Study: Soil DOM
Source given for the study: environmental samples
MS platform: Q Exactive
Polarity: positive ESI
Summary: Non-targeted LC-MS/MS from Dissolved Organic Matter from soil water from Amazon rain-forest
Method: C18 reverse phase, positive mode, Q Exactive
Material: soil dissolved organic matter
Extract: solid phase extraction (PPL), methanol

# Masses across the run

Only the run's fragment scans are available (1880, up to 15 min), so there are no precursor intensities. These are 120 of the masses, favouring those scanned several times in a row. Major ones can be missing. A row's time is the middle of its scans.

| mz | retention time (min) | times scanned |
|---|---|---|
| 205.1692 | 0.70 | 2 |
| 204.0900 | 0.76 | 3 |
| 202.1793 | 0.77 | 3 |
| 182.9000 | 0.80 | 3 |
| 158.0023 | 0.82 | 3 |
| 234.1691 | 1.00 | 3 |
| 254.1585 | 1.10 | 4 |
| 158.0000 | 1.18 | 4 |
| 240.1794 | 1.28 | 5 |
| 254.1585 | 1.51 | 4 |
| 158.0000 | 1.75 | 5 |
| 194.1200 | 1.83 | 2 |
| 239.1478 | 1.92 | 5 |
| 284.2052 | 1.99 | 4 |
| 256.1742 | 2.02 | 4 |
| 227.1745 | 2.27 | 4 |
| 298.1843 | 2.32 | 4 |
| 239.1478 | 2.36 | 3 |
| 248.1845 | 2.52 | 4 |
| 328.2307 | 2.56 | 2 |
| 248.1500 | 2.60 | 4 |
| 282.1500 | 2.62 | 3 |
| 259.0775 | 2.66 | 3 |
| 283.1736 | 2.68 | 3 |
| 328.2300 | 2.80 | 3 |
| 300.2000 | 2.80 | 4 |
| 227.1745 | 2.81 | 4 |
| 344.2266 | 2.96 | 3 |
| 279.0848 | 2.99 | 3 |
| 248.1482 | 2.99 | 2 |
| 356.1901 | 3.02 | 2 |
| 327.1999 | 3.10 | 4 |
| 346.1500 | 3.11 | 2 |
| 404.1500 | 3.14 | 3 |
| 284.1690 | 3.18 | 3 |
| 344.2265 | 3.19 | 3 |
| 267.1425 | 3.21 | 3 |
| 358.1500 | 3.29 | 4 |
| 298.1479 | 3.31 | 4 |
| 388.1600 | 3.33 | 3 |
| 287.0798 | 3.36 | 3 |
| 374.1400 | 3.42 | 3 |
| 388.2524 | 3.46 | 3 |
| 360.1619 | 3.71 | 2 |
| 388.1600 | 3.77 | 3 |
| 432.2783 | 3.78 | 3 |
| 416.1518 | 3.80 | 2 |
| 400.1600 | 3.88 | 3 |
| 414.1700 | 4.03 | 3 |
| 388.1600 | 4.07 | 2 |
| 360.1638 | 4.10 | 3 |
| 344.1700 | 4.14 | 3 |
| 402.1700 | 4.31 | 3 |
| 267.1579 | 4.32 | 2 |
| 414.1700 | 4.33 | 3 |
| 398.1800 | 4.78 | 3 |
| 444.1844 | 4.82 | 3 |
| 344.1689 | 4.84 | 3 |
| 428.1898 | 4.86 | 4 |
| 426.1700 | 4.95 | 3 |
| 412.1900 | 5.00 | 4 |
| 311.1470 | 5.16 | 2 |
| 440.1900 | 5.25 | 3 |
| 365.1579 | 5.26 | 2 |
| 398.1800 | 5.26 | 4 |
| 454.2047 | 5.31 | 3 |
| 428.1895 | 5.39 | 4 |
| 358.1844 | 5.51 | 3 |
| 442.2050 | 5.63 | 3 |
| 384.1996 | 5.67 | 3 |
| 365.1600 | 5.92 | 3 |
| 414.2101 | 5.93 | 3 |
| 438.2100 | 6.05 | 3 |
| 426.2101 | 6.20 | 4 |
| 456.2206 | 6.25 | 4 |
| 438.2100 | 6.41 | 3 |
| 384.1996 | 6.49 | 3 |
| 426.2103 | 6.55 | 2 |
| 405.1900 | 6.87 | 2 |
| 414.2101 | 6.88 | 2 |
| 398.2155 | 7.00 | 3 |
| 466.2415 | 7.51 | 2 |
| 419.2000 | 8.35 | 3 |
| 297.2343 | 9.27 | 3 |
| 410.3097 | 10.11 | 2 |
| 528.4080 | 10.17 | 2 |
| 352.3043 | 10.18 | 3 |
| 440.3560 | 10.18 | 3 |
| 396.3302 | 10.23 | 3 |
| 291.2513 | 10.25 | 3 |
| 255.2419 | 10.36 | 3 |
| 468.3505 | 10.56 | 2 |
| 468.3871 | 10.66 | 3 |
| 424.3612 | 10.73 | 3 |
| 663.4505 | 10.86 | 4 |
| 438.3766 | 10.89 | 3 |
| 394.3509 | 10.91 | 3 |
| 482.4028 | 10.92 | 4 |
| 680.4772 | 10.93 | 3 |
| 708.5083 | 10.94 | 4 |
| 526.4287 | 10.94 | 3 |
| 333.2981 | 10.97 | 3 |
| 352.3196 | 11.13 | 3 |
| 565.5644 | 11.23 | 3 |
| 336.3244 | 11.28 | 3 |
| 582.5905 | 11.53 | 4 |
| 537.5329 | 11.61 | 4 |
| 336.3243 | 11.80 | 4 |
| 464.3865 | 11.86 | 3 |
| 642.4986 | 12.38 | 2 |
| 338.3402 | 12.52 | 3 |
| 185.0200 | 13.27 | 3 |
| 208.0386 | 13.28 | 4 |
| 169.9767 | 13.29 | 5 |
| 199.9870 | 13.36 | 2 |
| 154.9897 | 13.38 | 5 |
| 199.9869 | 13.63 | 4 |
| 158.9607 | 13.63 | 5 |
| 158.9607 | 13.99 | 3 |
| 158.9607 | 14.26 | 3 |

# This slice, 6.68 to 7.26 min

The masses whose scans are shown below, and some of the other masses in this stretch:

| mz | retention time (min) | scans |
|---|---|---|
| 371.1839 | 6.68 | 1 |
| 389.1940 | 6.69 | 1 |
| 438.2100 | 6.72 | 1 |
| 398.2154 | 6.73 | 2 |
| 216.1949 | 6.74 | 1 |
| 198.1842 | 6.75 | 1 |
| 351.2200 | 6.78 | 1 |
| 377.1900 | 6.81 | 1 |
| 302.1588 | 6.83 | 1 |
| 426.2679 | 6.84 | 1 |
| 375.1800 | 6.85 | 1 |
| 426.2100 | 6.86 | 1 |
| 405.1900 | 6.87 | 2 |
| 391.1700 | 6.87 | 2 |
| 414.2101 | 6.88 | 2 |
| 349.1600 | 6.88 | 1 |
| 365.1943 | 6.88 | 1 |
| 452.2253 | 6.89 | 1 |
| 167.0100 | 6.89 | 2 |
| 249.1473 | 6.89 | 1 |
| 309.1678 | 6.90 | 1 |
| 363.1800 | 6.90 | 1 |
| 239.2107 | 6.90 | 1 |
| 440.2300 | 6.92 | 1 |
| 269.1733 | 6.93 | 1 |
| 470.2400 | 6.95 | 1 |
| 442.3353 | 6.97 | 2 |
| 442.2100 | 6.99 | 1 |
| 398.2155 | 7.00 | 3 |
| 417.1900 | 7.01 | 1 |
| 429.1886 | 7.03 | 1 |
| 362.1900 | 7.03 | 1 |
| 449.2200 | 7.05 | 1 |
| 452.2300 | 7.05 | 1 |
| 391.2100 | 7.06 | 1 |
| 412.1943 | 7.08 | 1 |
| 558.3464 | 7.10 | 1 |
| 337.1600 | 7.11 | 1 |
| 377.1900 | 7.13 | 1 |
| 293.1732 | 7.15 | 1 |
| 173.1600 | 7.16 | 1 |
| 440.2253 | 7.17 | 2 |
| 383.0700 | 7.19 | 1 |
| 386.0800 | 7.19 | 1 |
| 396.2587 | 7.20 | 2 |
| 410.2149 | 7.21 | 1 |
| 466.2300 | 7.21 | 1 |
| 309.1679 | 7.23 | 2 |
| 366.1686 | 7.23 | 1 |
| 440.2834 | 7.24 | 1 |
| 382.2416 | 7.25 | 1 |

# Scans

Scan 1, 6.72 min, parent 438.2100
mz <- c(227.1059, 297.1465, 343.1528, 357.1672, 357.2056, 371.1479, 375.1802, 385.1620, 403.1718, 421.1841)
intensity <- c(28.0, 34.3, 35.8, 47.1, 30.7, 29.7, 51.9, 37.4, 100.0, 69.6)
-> C22H32NO8+; most likely C22H28O8 as [M+NH4]+. No structure assigned.
Peaks: m/z 421.1841 C22H29O8+ (NH3 lost) | m/z 385.1620 C22H25O6+ (2 H2O + NH3 lost) | m/z 371.1479 C21H23O6+ | m/z 357.1672 C21H25O5+ | m/z 343.1528 C20H23O5+ | m/z 297.1465 C19H21O3+ | m/z 227.1059 C15H15O2+

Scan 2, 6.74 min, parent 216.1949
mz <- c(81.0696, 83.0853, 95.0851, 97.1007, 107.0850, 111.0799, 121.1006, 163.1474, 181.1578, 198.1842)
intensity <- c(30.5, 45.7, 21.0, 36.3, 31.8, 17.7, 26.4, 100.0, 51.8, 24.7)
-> Composition C12H26NO2+; not identified further.
Peaks: m/z 198.1842 C12H24NO+ (H2O lost) | m/z 181.1578 C12H21O+ (H2O + NH3 lost) | m/z 163.1474 C12H19+ (2 H2O + NH3 lost) | m/z 121.1006 C9H13+ | m/z 111.0799 C7H11O+ | m/z 107.0850 C8H11+ | m/z 97.1007 C7H13+ | m/z 95.0851 C7H11+ | m/z 83.0853 C6H11+ | m/z 81.0696 C6H9+

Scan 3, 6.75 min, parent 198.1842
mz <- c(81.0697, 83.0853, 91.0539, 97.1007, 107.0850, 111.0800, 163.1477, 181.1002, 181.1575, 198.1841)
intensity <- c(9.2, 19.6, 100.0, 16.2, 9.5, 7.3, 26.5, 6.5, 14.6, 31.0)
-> Composition C12H24NO+; not identified further.
Peaks: m/z 198.1841 C12H24NO+ precursor | m/z 181.1575 C12H21O+ (NH3 lost) | m/z 163.1477 C12H19+ (H2O + NH3 lost) | m/z 111.0800 C7H11O+ (C5H13N lost) | m/z 107.0850 C8H11+ | m/z 97.1007 C7H13+ | m/z 91.0539 C7H7+ | m/z 83.0853 C6H11+ | m/z 81.0697 C6H9+

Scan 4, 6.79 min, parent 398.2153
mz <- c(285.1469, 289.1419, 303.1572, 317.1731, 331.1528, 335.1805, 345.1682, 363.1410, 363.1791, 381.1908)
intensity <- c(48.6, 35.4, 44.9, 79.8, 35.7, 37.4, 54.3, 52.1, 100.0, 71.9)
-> C20H32NO7+; most likely C20H28O7 as [M+NH4]+. No structure assigned.
Peaks: m/z 363.1791 C20H27O6+ (H2O + NH3 lost) | m/z 345.1682 C20H25O5+ (2 H2O + NH3 lost) | m/z 331.1528 C19H23O5+ | m/z 317.1731 C19H25O4+ | m/z 303.1572 C18H23O4+ | m/z 289.1419 C17H21O4+ | m/z 285.1469 C18H21O3+

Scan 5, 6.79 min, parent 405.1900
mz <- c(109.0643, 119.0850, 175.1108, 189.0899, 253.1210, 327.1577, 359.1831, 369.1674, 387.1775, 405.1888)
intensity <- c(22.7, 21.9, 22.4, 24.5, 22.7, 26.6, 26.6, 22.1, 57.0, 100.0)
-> Best ion formula, uncertain: C22H29O7+.
Peaks: m/z 405.1888 C22H29O7+ precursor | m/z 387.1775 C22H27O6+ (H2O lost) | m/z 369.1674 C22H25O5+ (2 H2O lost) | m/z 359.1831 C21H27O5+ (CH2O2 lost) | m/z 327.1577 C20H23O4+ (C2H6O3 lost) | m/z 253.1210 C17H17O2+ | m/z 189.0899 C12H13O2+ | m/z 175.1108 C12H15O+ | m/z 119.0850 C9H11+ | m/z 109.0643 C7H9O+

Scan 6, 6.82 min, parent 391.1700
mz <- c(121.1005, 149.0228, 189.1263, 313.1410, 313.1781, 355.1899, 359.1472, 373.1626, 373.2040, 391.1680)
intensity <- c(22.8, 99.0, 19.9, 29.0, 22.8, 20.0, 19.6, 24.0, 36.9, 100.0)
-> Fragments with one fitting formula: 121.1005 C9H13+. No formula scored well. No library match.

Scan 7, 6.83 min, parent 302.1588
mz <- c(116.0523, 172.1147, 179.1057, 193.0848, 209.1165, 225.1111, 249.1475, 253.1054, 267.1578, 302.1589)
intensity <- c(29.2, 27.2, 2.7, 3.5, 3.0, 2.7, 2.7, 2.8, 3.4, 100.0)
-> Composition C14H24NO6+; not identified further. This scan alone may not settle the call.

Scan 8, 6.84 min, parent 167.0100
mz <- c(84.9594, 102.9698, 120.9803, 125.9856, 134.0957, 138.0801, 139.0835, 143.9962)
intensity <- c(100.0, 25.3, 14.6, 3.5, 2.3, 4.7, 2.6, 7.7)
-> Probably not a sample metabolite as such: calcium adduct ion, CaC3H8N2O2Na+.

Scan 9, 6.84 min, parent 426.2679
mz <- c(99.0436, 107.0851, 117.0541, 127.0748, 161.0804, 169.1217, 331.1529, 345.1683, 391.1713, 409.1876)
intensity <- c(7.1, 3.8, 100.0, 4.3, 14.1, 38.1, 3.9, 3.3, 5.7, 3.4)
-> C19H40NO9+; most likely C19H36O9 as [M+NH4]+. No structure assigned.
Peaks: m/z 169.1217 C10H17O2+ | m/z 161.0804 C7H13O4+ | m/z 127.0748 C7H11O2+ | m/z 117.0541 C5H9O3+ | m/z 99.0436 C5H7O2+

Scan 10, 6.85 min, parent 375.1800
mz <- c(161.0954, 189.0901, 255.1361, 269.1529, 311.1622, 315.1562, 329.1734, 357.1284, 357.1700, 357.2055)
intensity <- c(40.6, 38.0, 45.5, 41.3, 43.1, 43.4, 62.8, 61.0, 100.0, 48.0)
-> Neutral losses: H2O to 357.1700. No formula scored well. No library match.

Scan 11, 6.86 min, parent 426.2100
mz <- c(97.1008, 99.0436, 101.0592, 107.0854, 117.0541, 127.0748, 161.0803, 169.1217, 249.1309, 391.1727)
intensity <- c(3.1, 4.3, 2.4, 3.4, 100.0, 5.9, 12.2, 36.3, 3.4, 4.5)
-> C21H32NO8+; most likely C21H28O8 as [M+NH4]+. No structure assigned.
Peaks: m/z 391.1727 C21H27O7+ (H2O + NH3 lost) | m/z 169.1217 C10H17O2+ | m/z 161.0803 C7H13O4+ | m/z 127.0748 C7H11O2+ | m/z 117.0541 C5H9O3+ | m/z 99.0436 C5H7O2+

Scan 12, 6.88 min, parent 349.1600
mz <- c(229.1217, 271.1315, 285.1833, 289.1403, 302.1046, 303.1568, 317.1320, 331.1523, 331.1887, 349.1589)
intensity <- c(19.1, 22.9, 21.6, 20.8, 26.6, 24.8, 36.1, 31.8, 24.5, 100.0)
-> Probably not a sample metabolite as such: calcium adduct ion, CaC14H31NO4S+.

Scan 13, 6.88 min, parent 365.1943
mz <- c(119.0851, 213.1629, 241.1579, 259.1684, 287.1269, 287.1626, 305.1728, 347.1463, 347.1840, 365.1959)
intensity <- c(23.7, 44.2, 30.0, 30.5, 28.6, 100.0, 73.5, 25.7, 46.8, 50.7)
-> C20H29O6+; most likely C20H28O6 as [M+H]+. No structure assigned.
Peaks: m/z 365.1959 C20H29O6+ precursor | m/z 347.1840 C20H27O5+ (H2O lost) | m/z 305.1728 C18H25O4+ (C2H4O2 lost) | m/z 287.1626 C18H23O3+ (C2H6O3 lost) | m/z 287.1269 C17H19O4+ | m/z 259.1684 C17H23O2+ | m/z 241.1579 C17H21O+ | m/z 213.1629 C16H21+ | m/z 119.0851 C9H11+

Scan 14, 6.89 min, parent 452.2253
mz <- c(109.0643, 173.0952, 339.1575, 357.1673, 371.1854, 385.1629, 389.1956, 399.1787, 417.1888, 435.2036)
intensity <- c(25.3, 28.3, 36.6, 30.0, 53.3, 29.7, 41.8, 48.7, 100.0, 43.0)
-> C23H34NO8+; most likely C23H30O8 as [M+NH4]+. No structure assigned.
Peaks: m/z 417.1888 C23H29O7+ (H2O + NH3 lost) | m/z 399.1787 C23H27O6+ (2 H2O + NH3 lost) | m/z 389.1956 C22H29O6+ (CH5NO2 lost) | m/z 385.1629 C22H25O6+ | m/z 357.1673 C21H25O5+ | m/z 339.1575 C21H23O4+ | m/z 173.0952 C12H13O+ | m/z 109.0643 C7H9O+

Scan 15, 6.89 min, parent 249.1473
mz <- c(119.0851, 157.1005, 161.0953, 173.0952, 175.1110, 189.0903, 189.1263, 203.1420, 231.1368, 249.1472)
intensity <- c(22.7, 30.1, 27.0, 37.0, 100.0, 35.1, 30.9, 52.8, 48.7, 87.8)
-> Composition C15H21O3+; not identified further.
Peaks: m/z 249.1472 C15H21O3+ precursor | m/z 231.1368 C15H19O2+ (H2O lost) | m/z 203.1420 C14H19O+ (CH2O2 lost) | m/z 189.1263 C13H17O+ (C2H4O2 lost) | m/z 189.0903 C12H13O2+ (C3H8O lost) | m/z 175.1110 C12H15O+ (C3H6O2 lost) | m/z 173.0952 C12H13O+ (C3H8O2 lost) | m/z 161.0953 C11H13O+ (C4H8O2 lost) | m/z 157.1005 C12H13+ (C3H8O3 lost) | m/z 119.0851 C9H11+

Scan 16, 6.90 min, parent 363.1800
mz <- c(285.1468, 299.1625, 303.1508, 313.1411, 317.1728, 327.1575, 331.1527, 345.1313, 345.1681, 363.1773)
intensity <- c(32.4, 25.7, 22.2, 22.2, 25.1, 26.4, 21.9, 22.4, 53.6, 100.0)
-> C20H27O6+; most likely C20H26O6 as [M+H]+. No structure assigned. This scan alone may not settle the call.
Peaks: m/z 363.1773 C20H27O6+ precursor | m/z 345.1681 C20H25O5+ (H2O lost) | m/z 331.1527 C19H23O5+ (CH4O lost) | m/z 327.1575 C20H23O4+ (2 H2O lost) | m/z 317.1728 C19H25O4+ (CH2O2 lost) | m/z 313.1411 C19H21O4+ | m/z 299.1625 C19H23O3+ (CH2O2 + H2O lost) | m/z 285.1468 C18H21O3+ (C2H6O3 lost)

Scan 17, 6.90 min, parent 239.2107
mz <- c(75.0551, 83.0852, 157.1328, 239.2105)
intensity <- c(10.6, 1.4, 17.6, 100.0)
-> C14H27N2O+; most likely C14H26N2O as [M+H]+. No structure assigned.
Peaks: m/z 239.2105 C14H27N2O+ precursor | m/z 157.1328 C8H17N2O+ (C6H10 lost) | m/z 83.0852 C6H11+ | m/z 75.0551 C2H7N2O+

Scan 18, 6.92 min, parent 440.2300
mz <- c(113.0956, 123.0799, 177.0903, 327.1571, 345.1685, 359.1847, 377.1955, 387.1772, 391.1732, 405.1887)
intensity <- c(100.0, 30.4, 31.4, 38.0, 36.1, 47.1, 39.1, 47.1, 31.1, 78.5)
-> Fragments with one fitting formula: 123.0799 C8H11O+, 113.0956 C7H13O+. No formula scored well. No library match.

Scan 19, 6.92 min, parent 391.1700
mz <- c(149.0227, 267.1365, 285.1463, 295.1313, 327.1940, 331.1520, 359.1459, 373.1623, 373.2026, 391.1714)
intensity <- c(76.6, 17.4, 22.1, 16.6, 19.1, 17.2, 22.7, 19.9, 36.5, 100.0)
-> No formula scored well. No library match.

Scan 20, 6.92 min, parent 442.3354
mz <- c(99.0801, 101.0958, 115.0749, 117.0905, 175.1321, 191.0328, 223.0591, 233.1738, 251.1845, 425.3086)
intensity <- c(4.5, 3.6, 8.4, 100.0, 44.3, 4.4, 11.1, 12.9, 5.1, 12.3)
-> [M+NH4]+ of C21H44O8, probably PPG (7), CC(O)COC(C)COC(C)COC(C)COC(C)COC(C)COC(C)CO. Likely class: Organooxygen compounds.
Candidates for C21H44O8 [M+NH4]+, with the chance of each: PPG (7), CC(O)COC(C)COC(C)COC(C)COC(C)COC(C)COC(C)CO: 0.74 | CC(O)COCC(C)OCC(C)OCC(C)OCC(C)OCC(C)OCC(C)O: 0.04 | something else: 0.22
Peaks: m/z 425.3086 C21H45O8+ (NH3 lost) | m/z 251.1845 C12H27O5+ | m/z 233.1738 C12H25O4+ | m/z 175.1321 C9H19O3+ | m/z 117.0905 C6H13O2+ | m/z 115.0749 C6H11O2+ | m/z 99.0801 C6H11O+

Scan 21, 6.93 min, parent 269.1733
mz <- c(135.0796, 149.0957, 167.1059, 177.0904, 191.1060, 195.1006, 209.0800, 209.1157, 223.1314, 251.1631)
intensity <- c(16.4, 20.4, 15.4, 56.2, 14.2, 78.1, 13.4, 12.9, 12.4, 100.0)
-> Composition C15H25O4+; not identified further.
Peaks: m/z 251.1631 C15H23O3+ (H2O lost) | m/z 223.1314 C13H19O3+ (C2H6O lost) | m/z 209.1157 C12H17O3+ (C3H8O lost) | m/z 195.1006 C11H15O3+ (C4H10O lost) | m/z 191.1060 C12H15O2+ | m/z 167.1059 C10H15O2+ | m/z 149.0957 C10H13O+ | m/z 135.0796 C9H11O+

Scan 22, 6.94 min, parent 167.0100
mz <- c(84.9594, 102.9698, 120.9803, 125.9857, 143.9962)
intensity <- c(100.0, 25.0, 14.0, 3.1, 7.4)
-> Probably not a sample metabolite as such: calcium adduct ion, CaC3H8N2O2Na+.

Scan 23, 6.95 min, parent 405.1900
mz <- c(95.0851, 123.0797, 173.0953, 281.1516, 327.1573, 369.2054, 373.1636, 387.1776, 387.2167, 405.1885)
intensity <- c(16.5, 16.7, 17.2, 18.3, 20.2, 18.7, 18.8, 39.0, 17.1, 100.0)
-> Best ion formula, uncertain: C22H29O7+.
Peaks: m/z 405.1885 C22H29O7+ precursor | m/z 387.1776 C22H27O6+ (H2O lost) | m/z 373.1636 C21H25O6+ (CH4O lost) | m/z 327.1573 C20H23O4+ (C2H6O3 lost) | m/z 281.1516 C19H21O2+ | m/z 173.0953 C12H13O+ | m/z 123.0797 C8H11O+ | m/z 95.0851 C7H11+

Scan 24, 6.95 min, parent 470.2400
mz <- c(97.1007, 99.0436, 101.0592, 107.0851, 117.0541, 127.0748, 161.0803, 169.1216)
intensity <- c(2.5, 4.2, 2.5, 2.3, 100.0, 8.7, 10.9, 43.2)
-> Fragments with one fitting formula: 169.1216 C10H17O2+, 161.0803 C7H13O4+, 127.0748 C7H11O2+, 117.0541 C5H9O3+. Formula candidates: C20H40NO9S+, score 0.28. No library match.

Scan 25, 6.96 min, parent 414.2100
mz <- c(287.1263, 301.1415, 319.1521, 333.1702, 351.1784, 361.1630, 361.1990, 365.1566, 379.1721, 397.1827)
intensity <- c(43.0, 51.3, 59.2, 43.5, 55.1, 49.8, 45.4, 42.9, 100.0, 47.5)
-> C20H32NO8+; most likely C20H28O8 as [M+NH4]+. No structure assigned. This scan alone may not settle the call.
Peaks: m/z 397.1827 C20H29O8+ (NH3 lost) | m/z 365.1566 C19H25O7+ | m/z 361.1630 C20H25O6+ (2 H2O + NH3 lost) | m/z 351.1784 C19H27O6+ (CH5NO2 lost) | m/z 319.1521 C18H23O5+ | m/z 301.1415 C18H21O4+ | m/z 287.1263 C17H19O4+

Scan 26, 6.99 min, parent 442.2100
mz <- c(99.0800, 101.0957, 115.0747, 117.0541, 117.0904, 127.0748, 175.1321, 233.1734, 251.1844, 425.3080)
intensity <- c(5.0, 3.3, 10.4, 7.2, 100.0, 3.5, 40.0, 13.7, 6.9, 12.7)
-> Fragments with one fitting formula: 117.0904 C6H13O2+, 117.0541 C5H9O3+, 115.0747 C6H11O2+. No formula scored well. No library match.

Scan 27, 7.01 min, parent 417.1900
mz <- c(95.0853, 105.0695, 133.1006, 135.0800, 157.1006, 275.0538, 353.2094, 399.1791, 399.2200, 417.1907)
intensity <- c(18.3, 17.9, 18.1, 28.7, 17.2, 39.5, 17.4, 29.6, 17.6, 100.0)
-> Best ion formula, uncertain: C23H29O7+.
Peaks: m/z 417.1907 C23H29O7+ precursor | m/z 399.1791 C23H27O6+ (H2O lost) | m/z 275.0538 C14H11O6+ | m/z 157.1006 C12H13+ | m/z 135.0800 C9H11O+ | m/z 133.1006 C10H13+ | m/z 105.0695 C8H9+ | m/z 95.0853 C7H11+

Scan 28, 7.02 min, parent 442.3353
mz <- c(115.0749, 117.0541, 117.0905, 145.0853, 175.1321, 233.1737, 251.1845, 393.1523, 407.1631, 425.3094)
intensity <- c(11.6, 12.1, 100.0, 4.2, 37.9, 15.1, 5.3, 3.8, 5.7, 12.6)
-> [M+NH4]+ of C21H44O8, probably PPG (7), CC(O)COC(C)COC(C)COC(C)COC(C)COC(C)COC(C)CO. Likely class: Organooxygen compounds.
Candidates for C21H44O8 [M+NH4]+, with the chance of each: PPG (7), CC(O)COC(C)COC(C)COC(C)COC(C)COC(C)COC(C)CO: 0.73 | CC(O)COCC(C)OCC(C)OCC(C)OCC(C)OCC(C)OCC(C)O: 0.04 | something else: 0.23
Peaks: m/z 425.3094 C21H45O8+ (NH3 lost) | m/z 251.1845 C12H27O5+ | m/z 233.1737 C12H25O4+ | m/z 175.1321 C9H19O3+ | m/z 145.0853 C7H13O3+ | m/z 117.0905 C6H13O2+ | m/z 117.0541 C5H9O3+ | m/z 115.0749 C6H11O2+

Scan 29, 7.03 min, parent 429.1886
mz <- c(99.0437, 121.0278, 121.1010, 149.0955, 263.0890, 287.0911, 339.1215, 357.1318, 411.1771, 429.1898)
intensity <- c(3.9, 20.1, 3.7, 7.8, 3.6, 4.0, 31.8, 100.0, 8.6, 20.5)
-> Composition C24H29O7+; not identified further.
Peaks: m/z 429.1898 C24H29O7+ precursor | m/z 411.1771 C24H27O6+ (H2O lost) | m/z 357.1318 C20H21O6+ (C4H8O lost) | m/z 339.1215 C20H19O5+ (C4H10O2 lost) | m/z 149.0955 C10H13O+ | m/z 121.0278 C7H5O2+

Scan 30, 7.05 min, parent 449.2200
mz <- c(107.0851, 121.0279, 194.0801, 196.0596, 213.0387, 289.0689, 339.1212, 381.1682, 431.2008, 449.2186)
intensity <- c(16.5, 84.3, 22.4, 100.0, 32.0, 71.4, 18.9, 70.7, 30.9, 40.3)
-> Fragments with one fitting formula: 107.0851 C8H11+. No formula scored well. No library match.

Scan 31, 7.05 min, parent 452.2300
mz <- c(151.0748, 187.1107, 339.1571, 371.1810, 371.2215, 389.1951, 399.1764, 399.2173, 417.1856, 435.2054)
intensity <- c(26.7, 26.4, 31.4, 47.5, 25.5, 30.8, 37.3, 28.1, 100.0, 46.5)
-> Fragments with one fitting formula: 151.0748 C9H11O2+. No formula scored well. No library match.

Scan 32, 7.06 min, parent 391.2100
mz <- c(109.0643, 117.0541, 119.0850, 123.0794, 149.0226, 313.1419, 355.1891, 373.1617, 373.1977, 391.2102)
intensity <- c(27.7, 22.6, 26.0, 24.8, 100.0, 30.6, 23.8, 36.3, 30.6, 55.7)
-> Tentatively Neoquassin, COC1=CC(C)C2CC3OC(O)CC4C(C)=C(OC)C(=O)C(C2(C)C1=O)C34C (C22H30O6, [M+H]+).
Candidates for C22H30O6 [M+H]+, with the chance of each: Neoquassin, COC1=CC(C)C2CC3OC(O)CC4C(C)=C(OC)C(=O)C(C2(C)C1=O)C34C: 0.61 | Mangiterpene A, C=C1C2CCC(C)(O)C2CC23C(=O)C4(O)COC(C4)C2(O)OC(C=C(C)C)C13: 0.06 | COC1=CC(C)C2CC(O)C3(C)C(CC=O)C(C)=C(OC)C(=O)C3C2(C)C1=O: 0.04 | something else: 0.29
Peaks: m/z 391.2102 C22H31O6+ precursor | m/z 355.1891 C22H27O4+ (2 H2O lost) | m/z 313.1419 C19H21O4+ | m/z 149.0226 C8H5O3+ | m/z 123.0794 C8H11O+ | m/z 119.0850 C9H11+ | m/z 117.0541 C5H9O3+ | m/z 109.0643 C7H9O+

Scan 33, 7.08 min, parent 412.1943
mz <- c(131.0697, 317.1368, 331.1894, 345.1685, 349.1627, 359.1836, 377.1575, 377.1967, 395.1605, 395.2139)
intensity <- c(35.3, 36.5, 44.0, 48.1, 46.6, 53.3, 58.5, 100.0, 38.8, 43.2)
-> C20H30NO8+; most likely C20H26O8 as [M+NH4]+. No structure assigned.
Peaks: m/z 377.1575 C20H25O7+ (H2O + NH3 lost) | m/z 349.1627 C19H25O6+ (CH5NO2 lost) | m/z 317.1368 C18H21O5+ | m/z 131.0697 C6H11O3+

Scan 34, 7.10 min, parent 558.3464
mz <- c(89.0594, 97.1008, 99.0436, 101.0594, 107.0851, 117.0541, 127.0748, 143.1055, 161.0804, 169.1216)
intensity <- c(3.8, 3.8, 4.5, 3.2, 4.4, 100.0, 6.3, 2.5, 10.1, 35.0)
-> C25H52NO12+; most likely C25H48O12 as [M+NH4]+. No structure assigned.
Peaks: m/z 169.1216 C10H17O2+ | m/z 161.0804 C7H13O4+ | m/z 127.0748 C7H11O2+ | m/z 117.0541 C5H9O3+ | m/z 107.0851 C8H11+ | m/z 99.0436 C5H7O2+

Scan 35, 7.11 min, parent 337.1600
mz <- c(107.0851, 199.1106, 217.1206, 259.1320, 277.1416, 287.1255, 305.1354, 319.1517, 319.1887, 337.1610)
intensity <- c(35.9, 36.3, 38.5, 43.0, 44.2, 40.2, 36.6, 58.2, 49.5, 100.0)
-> Best ion formula, uncertain: C16H26NaO6+. This spectrum alone may not be enough to confirm it.
Peaks: m/z 337.1610 C16H26NaO6+ precursor | m/z 305.1354 C15H22NaO5+ (CH4O lost) | m/z 277.1416 C16H21O4+ | m/z 259.1320 C16H19O3+ | m/z 217.1206 C14H17O2+ | m/z 199.1106 C14H15O+ | m/z 107.0851 C8H11+

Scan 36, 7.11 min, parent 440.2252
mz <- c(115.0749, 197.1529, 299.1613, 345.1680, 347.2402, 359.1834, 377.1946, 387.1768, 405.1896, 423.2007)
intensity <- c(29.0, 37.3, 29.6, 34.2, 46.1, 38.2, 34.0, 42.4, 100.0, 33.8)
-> Best ion formula, uncertain: C22H34NO8+.
Candidates for C22H30O8 [M+NH4]+, with the chance of each: Picrasin F, COC1=CC(C)C2CC3OC(=O)CC4(O)C(C)(O)C5OCOC5C(C2(C)C1=O)C34C: 0.13 | Xerophilusin G, C=C1C(=O)C23C(O)C1CCC2C12COC3(O)C(O)C1C(C)(COC(C)=O)CCC2O: 0.08 | something else: 0.79
Peaks: m/z 423.2007 C22H31O8+ (NH3 lost) | m/z 405.1896 C22H29O7+ (H2O + NH3 lost) | m/z 377.1946 C21H29O6+ (CH5NO2 lost) | m/z 359.1834 C21H27O5+ | m/z 345.1680 C20H25O5+ | m/z 197.1529 C12H21O2+ | m/z 115.0749 C6H11O2+

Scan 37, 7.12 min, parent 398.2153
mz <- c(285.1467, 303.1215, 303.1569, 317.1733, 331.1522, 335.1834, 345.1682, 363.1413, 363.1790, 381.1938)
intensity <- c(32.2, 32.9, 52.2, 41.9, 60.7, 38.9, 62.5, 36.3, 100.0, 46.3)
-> C20H32NO7+; most likely C20H28O7 as [M+NH4]+. No structure assigned.
Peaks: m/z 363.1790 C20H27O6+ (H2O + NH3 lost) | m/z 345.1682 C20H25O5+ (2 H2O + NH3 lost) | m/z 335.1834 C19H27O5+ (CH5NO2 lost) | m/z 331.1522 C19H23O5+ | m/z 317.1733 C19H25O4+ | m/z 303.1569 C18H23O4+ | m/z 303.1215 C17H19O5+ | m/z 285.1467 C18H21O3+

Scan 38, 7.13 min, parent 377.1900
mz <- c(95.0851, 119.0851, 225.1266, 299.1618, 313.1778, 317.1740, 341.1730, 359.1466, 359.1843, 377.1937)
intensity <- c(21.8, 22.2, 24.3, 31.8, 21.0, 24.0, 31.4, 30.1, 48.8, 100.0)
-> Fragments with one fitting formula: 119.0851 C9H11+, 95.0851 C7H11+. No formula scored well. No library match.

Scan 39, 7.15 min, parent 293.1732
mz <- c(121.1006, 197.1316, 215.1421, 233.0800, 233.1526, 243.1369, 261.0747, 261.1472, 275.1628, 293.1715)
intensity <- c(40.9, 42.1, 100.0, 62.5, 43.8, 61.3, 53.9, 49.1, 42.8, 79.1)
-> Neutral losses: H2O to 275.1628, CH4O to 261.1472, C2H4O2 to 233.1526. Fragments with one fitting formula: 121.1006 C9H13+. No formula scored well. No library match.

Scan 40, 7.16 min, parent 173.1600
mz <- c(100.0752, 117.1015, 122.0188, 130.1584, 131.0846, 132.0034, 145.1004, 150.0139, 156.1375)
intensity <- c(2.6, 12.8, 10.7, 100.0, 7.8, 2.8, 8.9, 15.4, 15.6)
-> No formula scored well. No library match.

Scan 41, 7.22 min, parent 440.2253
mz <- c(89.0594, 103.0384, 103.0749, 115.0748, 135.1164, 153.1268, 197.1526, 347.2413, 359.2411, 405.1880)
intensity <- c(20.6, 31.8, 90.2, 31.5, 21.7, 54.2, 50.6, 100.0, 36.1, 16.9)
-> C22H34NO8+; most likely C22H30O8 as [M+NH4]+. No structure assigned. This scan alone may not settle the call.
Peaks: m/z 405.1880 C22H29O7+ (H2O + NH3 lost) | m/z 197.1526 C12H21O2+ | m/z 153.1268 C10H17O+ | m/z 135.1164 C10H15+ | m/z 115.0748 C6H11O2+ | m/z 103.0749 C5H11O2+ | m/z 103.0384 C4H7O3+ | m/z 89.0594 C4H9O2+

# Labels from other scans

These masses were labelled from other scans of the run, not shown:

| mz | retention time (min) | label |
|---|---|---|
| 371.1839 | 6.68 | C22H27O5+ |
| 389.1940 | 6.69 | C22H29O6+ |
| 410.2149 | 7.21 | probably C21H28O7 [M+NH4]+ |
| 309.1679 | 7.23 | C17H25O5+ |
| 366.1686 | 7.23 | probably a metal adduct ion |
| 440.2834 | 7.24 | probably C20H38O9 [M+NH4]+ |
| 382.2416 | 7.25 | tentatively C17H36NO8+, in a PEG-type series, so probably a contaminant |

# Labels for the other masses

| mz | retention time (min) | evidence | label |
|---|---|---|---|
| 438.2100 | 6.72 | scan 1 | probably C22H28O8 [M+NH4]+ |
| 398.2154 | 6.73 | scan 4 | probably C20H28O7 [M+NH4]+ |
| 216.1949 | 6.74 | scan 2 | C12H26NO2+ |
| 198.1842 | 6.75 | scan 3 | C12H24NO+ |
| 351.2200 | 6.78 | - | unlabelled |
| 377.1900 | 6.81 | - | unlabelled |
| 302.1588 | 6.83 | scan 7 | probably C14H24NO6+ |
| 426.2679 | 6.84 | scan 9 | probably C19H36O9 [M+NH4]+, in a PEG-type series, so probably a contaminant |
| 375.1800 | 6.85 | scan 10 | unlabelled |
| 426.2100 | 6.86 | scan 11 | probably C21H28O8 [M+NH4]+ |
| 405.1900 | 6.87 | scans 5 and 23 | tentatively C22H29O7+ |
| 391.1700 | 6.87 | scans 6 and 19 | unlabelled |
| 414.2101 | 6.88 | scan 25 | probably C20H28O8 [M+NH4]+ |
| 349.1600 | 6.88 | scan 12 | probably a calcium adduct ion |
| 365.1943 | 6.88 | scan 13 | probably C20H28O6 [M+H]+ |
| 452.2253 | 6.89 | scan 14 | probably C23H30O8 [M+NH4]+ |
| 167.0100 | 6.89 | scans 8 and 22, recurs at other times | probably a calcium adduct ion (perhaps background, or a peak's tail) |
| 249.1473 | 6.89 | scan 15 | C15H21O3+ |
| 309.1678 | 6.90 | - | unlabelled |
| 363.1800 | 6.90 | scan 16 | probably C20H26O6 [M+H]+ |
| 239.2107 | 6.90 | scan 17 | probably C14H26N2O [M+H]+ |
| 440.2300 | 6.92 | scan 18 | unlabelled |
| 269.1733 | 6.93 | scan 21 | C15H25O4+ |
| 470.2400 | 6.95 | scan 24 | unlabelled |
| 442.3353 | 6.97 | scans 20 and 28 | likely PPG (7), C21H44O8 [M+NH4]+, usually a lab contaminant |
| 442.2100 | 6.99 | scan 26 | unlabelled |
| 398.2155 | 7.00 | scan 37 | probably C20H28O7 [M+NH4]+ |
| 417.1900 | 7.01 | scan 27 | tentatively C23H29O7+ |
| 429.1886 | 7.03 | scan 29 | C24H29O7+ |
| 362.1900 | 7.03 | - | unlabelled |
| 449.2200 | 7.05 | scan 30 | unlabelled |
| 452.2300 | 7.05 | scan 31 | unlabelled |
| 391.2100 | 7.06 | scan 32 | tentatively Neoquassin, C22H30O6 [M+H]+ |
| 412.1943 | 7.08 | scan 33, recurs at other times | probably C20H26O8 [M+NH4]+ (perhaps background, or a peak's tail) |
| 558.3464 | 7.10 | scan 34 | probably C25H48O12 [M+NH4]+, in a PEG-type series, so probably a contaminant |
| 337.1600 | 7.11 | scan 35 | tentatively C16H26NaO6+ |
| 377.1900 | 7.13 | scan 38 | unlabelled |
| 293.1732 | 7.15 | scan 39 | unlabelled |
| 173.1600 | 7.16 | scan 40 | unlabelled |
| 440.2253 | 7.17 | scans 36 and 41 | probably C22H30O8 [M+NH4]+ |
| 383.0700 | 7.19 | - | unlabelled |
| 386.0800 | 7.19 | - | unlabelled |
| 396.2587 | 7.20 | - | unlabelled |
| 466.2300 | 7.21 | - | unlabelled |